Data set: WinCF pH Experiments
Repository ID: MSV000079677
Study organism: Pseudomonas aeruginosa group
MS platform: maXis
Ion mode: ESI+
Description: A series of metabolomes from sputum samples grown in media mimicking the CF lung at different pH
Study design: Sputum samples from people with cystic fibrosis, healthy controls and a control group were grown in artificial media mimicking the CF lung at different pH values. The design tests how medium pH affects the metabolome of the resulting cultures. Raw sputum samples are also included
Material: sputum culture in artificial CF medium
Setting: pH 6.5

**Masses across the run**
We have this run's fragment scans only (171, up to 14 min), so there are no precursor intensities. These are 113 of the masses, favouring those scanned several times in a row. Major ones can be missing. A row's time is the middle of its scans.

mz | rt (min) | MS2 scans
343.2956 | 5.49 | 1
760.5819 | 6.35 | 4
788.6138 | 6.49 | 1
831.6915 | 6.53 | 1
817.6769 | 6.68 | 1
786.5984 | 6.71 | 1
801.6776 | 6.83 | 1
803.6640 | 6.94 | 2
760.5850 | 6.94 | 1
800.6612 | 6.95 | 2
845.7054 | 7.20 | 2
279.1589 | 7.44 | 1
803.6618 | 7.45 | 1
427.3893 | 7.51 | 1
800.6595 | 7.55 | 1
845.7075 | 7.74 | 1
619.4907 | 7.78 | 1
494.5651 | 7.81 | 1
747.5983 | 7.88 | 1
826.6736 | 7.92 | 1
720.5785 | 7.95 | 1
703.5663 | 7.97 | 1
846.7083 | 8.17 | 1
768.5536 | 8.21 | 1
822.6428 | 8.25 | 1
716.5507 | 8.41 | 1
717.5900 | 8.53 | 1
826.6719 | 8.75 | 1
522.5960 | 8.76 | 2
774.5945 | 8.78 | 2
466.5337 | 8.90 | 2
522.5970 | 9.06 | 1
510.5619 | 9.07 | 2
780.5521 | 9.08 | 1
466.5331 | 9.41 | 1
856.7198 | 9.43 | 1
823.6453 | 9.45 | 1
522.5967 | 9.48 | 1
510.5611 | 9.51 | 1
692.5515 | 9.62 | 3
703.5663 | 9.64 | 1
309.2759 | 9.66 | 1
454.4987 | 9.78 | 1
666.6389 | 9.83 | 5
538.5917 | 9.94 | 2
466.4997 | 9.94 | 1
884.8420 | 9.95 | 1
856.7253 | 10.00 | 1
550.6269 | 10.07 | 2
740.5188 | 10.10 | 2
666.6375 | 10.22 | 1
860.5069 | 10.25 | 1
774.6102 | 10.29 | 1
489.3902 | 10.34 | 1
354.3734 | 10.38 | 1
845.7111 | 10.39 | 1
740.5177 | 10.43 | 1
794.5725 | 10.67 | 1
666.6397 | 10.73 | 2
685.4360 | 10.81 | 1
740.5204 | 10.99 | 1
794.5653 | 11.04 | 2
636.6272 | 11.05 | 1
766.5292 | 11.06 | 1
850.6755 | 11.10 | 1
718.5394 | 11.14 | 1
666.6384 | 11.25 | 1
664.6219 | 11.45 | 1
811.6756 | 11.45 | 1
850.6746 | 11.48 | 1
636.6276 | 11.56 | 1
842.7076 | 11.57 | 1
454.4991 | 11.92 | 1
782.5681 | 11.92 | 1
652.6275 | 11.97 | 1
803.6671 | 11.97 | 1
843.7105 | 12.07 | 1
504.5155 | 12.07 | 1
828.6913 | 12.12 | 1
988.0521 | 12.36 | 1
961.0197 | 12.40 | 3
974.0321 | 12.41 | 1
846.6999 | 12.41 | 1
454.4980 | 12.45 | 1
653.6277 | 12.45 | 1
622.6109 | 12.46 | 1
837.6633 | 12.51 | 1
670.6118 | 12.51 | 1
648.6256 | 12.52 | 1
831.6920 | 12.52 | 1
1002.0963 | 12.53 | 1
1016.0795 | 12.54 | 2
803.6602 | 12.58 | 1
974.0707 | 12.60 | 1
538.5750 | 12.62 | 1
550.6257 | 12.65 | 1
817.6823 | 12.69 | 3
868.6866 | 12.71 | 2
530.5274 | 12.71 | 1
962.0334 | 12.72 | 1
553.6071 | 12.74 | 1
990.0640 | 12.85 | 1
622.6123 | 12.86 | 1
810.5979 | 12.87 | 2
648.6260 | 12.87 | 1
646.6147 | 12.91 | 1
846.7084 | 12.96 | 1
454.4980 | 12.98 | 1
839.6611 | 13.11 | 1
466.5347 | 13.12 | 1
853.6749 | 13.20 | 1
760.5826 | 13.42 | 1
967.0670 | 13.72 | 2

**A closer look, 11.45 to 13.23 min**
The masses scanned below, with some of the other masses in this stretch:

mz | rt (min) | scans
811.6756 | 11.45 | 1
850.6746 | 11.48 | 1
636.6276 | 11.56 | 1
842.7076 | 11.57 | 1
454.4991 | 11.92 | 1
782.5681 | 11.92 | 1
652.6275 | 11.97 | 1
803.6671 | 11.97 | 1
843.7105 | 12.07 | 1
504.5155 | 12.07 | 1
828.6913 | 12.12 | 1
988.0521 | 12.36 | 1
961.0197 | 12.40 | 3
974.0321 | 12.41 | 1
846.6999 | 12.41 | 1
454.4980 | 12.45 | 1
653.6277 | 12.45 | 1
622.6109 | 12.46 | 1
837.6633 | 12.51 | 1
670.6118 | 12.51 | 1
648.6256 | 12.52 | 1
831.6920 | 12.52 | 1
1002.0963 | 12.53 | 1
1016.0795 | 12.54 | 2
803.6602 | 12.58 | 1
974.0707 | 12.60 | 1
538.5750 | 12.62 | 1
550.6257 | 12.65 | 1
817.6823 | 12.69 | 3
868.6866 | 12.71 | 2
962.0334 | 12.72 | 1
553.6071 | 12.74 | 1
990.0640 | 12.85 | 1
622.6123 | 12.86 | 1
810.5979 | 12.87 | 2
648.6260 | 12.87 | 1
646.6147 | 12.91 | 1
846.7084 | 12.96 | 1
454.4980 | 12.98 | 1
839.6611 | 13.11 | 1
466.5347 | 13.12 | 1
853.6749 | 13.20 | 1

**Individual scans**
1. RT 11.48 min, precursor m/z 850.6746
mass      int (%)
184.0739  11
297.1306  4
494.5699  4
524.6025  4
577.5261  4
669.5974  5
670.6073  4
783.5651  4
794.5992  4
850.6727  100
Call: Losses from the precursor: C6H12O6 to 670.6073.

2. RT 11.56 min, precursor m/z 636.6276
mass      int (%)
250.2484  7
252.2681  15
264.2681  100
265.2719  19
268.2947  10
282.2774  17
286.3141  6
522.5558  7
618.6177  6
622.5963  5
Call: ceramide; Cer 18:1;O2/23:0; C41H81NO3; [M+H]+.
Peaks: 252.2681 C17H34N+; 264.2681 C18H34N+; 282.2774 C18H36NO+; 618.6177 C41H80NO2+ (loss of H2O)

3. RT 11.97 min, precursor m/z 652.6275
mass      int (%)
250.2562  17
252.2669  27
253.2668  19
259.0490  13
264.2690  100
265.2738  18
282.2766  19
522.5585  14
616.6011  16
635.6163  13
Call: Best ion formula, uncertain: C41H82NO4+. A better scan would help confirm this.

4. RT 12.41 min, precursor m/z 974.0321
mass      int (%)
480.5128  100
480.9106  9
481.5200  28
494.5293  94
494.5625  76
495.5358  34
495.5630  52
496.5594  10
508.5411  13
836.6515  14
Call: No confident match or formula.

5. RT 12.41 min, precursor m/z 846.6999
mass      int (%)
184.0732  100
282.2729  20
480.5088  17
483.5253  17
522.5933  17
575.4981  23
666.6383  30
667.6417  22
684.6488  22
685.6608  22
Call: Losses from the precursor: C6H10O5 to 684.6488, C6H12O6 to 666.6383, C12H20O10 to 522.5933.

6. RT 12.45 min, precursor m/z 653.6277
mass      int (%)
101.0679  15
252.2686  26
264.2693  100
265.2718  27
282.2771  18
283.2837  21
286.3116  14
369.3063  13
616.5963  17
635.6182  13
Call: Tentatively the lipid Cer 41:1;O3 (C41H81NO4, [M+H]+). What was isolated is the M+1 isotope of that ion. Estimated probability 0.65.

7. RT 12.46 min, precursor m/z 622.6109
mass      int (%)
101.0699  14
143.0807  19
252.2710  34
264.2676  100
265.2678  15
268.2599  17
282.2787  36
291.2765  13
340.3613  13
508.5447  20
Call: Lipid: Cer 18:1;O2/22:0 (C40H79NO3, [M+H]+).
Peaks: 264.2676 C18H34N+; 282.2787 C18H36NO+; 508.5447 C34H70NO+ (loss of C6H10O2)

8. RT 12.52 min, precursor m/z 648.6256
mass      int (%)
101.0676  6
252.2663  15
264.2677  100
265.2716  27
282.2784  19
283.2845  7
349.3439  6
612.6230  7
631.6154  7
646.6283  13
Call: Lipid: Cer 18:1;O2/24:1 (C42H81NO3, [M+H]+).
Peaks: 264.2677 C18H34N+; 282.2784 C18H36NO+; 349.3439 C24H45O+

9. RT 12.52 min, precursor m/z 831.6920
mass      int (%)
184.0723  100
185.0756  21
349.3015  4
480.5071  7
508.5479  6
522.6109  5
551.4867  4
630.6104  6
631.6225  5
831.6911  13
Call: Best ion formula, uncertain: C47H96N2O7P+. Estimated probability 0.75.
Peaks: 508.5479 C34H70NO+

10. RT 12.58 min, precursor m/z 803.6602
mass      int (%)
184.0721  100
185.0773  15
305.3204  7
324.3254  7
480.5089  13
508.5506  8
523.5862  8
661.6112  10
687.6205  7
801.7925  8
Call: Best ion formula, uncertain: C45H92N2O7P+.
Peaks: 305.3204 C22H41+; 324.3254 C21H42NO+

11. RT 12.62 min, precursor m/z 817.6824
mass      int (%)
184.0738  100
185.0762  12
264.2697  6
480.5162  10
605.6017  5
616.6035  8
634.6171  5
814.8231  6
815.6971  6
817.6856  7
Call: Best ion formula, uncertain: C46H94N2O7P+. A better scan would help confirm this. Estimated probability 0.77.
Peaks: 264.2697 C18H34N+; 480.5162 C32H66NO+; 605.6017 C44H77+; 616.6035 C41H78NO2+; 817.6856 C46H94N2O7P+ (precursor)

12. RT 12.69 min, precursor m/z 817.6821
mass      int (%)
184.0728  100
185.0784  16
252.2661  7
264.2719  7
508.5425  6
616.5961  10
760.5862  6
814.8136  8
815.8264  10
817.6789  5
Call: Best ion formula, uncertain: C46H94N2O7P+. Estimated probability 0.58.
Peaks: 508.5425 C34H70NO+; 616.5961 C45H76+•; 817.6789 C46H94N2O7P+ (precursor)

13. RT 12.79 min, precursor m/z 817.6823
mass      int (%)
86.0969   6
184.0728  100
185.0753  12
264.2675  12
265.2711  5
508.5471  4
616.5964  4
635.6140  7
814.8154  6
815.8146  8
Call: Tentatively the lipid PC O-38:2 (C46H90NO7P, [M+NH4]+). A better scan would help confirm this. Estimated probability 0.70.
Peaks: 86.0969 C5H12N+; 264.2675 C18H34N+; 508.5471 C34H70NO+; 635.6140 C45H79O+

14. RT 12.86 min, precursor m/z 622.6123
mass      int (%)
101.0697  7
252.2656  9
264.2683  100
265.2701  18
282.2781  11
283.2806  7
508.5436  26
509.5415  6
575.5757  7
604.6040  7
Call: Fragments are those of a ceramide. Mass fits Cer 18:1;O2/22:0, C40H79NO3, as [M+H]+.
Peaks: 264.2683 C18H34N+; 282.2781 C18H36NO+; 508.5436 C34H70NO+ (loss of C6H10O2); 575.5757 C39H75O2+ (loss of CH5NO); 604.6040 C40H78NO2+ (loss of H2O)

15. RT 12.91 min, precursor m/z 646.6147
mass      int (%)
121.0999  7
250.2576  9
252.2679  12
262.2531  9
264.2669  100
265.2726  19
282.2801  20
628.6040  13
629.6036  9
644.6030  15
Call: [M+H]+ of Cer 18:1;O2/24:2, C42H79NO3 (rule-based lipid annotation). Double-bond positions are not determined.
Peaks: 252.2679 C17H34N+; 262.2531 C18H32N+; 264.2669 C18H34N+; 282.2801 C18H36NO+; 628.6040 C42H78NO2+ (loss of H2O)

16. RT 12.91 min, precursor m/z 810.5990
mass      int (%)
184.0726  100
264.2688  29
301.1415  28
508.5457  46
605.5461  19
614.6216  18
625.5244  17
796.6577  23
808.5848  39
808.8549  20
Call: Likely the lipid PC 38:4 (C46H84NO8P, [M+H]+).

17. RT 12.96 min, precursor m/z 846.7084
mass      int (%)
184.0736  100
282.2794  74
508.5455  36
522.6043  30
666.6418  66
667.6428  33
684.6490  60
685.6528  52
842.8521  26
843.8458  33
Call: Losses from the precursor: C6H12O6 to 666.6418, C12H20O10 to 522.6043.

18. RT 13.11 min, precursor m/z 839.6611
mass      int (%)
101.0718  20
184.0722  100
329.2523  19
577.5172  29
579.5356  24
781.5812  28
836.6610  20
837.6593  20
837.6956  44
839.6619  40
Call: Tentatively the lipid PC O-40:5 (C48H88NO7P, [M+NH4]+). A better scan would help confirm this. Estimated probability 0.54.
Peaks: 101.0718 C4H9N2O+; 781.5812 C44H82N2O7P+ (loss of C4H10); 839.6619 C48H92N2O7P+ (precursor)

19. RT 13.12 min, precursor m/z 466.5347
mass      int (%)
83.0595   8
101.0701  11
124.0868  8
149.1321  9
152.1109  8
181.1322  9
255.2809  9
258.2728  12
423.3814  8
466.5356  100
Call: Best ion formula, uncertain: C32H68N+.

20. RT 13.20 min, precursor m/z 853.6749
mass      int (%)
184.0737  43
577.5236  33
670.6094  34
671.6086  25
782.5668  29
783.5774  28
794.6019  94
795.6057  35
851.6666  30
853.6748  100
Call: Best ion formula, uncertain: C49H94N2O7P+. A better scan would help confirm this. Estimated probability 0.73.
Peaks: 794.6019 C46H85NO7P+ (loss of C3H9N); 853.6748 C49H94N2O7P+ (precursor)

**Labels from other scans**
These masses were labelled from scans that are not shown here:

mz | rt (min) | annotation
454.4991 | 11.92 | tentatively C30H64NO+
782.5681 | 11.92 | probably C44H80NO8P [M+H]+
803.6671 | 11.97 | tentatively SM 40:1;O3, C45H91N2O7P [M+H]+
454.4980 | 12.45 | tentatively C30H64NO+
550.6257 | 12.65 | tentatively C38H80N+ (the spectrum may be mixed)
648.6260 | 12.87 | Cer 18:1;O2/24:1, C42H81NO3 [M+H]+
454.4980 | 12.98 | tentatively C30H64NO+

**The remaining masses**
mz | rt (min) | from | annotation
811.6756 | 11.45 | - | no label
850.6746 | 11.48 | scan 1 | no label
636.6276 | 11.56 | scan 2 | Cer 18:1;O2/23:0, C41H81NO3 [M+H]+
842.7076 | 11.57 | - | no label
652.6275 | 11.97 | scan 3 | tentatively C41H82NO4+
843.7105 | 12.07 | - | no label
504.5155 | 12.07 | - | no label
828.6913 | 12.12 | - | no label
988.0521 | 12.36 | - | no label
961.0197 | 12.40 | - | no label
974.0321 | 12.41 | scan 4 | no label
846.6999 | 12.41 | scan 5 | no label
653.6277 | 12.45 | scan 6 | perhaps an isotope peak of C41H82NO4+
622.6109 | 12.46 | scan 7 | Cer 18:1;O2/22:0, C40H79NO3 [M+H]+
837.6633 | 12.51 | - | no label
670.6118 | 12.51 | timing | probably [M+Na]+ of the molecule that gives 648.6256 (Cer 18:1;O2/24:1)
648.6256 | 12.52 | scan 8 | Cer 18:1;O2/24:1, C42H81NO3 [M+H]+
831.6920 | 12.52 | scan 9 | tentatively C47H96N2O7P+
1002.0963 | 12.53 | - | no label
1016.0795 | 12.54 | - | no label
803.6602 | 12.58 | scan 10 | tentatively C45H92N2O7P+
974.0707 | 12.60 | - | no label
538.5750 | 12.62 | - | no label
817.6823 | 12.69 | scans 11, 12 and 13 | tentatively PC O-38:2, C46H90NO7P [M+NH4]+
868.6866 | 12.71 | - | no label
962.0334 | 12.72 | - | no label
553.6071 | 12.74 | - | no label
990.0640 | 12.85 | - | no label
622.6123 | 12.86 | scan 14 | Cer 18:1;O2/22:0, C40H79NO3 [M+H]+
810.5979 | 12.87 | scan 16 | likely PC 38:4, C46H84NO8P [M+H]+
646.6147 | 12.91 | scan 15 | Cer 18:1;O2/24:2, C42H79NO3 [M+H]+
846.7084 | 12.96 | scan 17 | no label
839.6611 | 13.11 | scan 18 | tentatively PC O-40:5, C48H88NO7P [M+NH4]+
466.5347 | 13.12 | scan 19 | tentatively C32H68N+
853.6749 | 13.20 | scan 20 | tentatively C49H94N2O7P+

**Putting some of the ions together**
- At 12.52 min, 2 masses probably come from one molecule, Cer 18:1;O2/24:1 (C42H81NO3): 648.6256 [M+H]+ and 670.6118 [M+Na]+.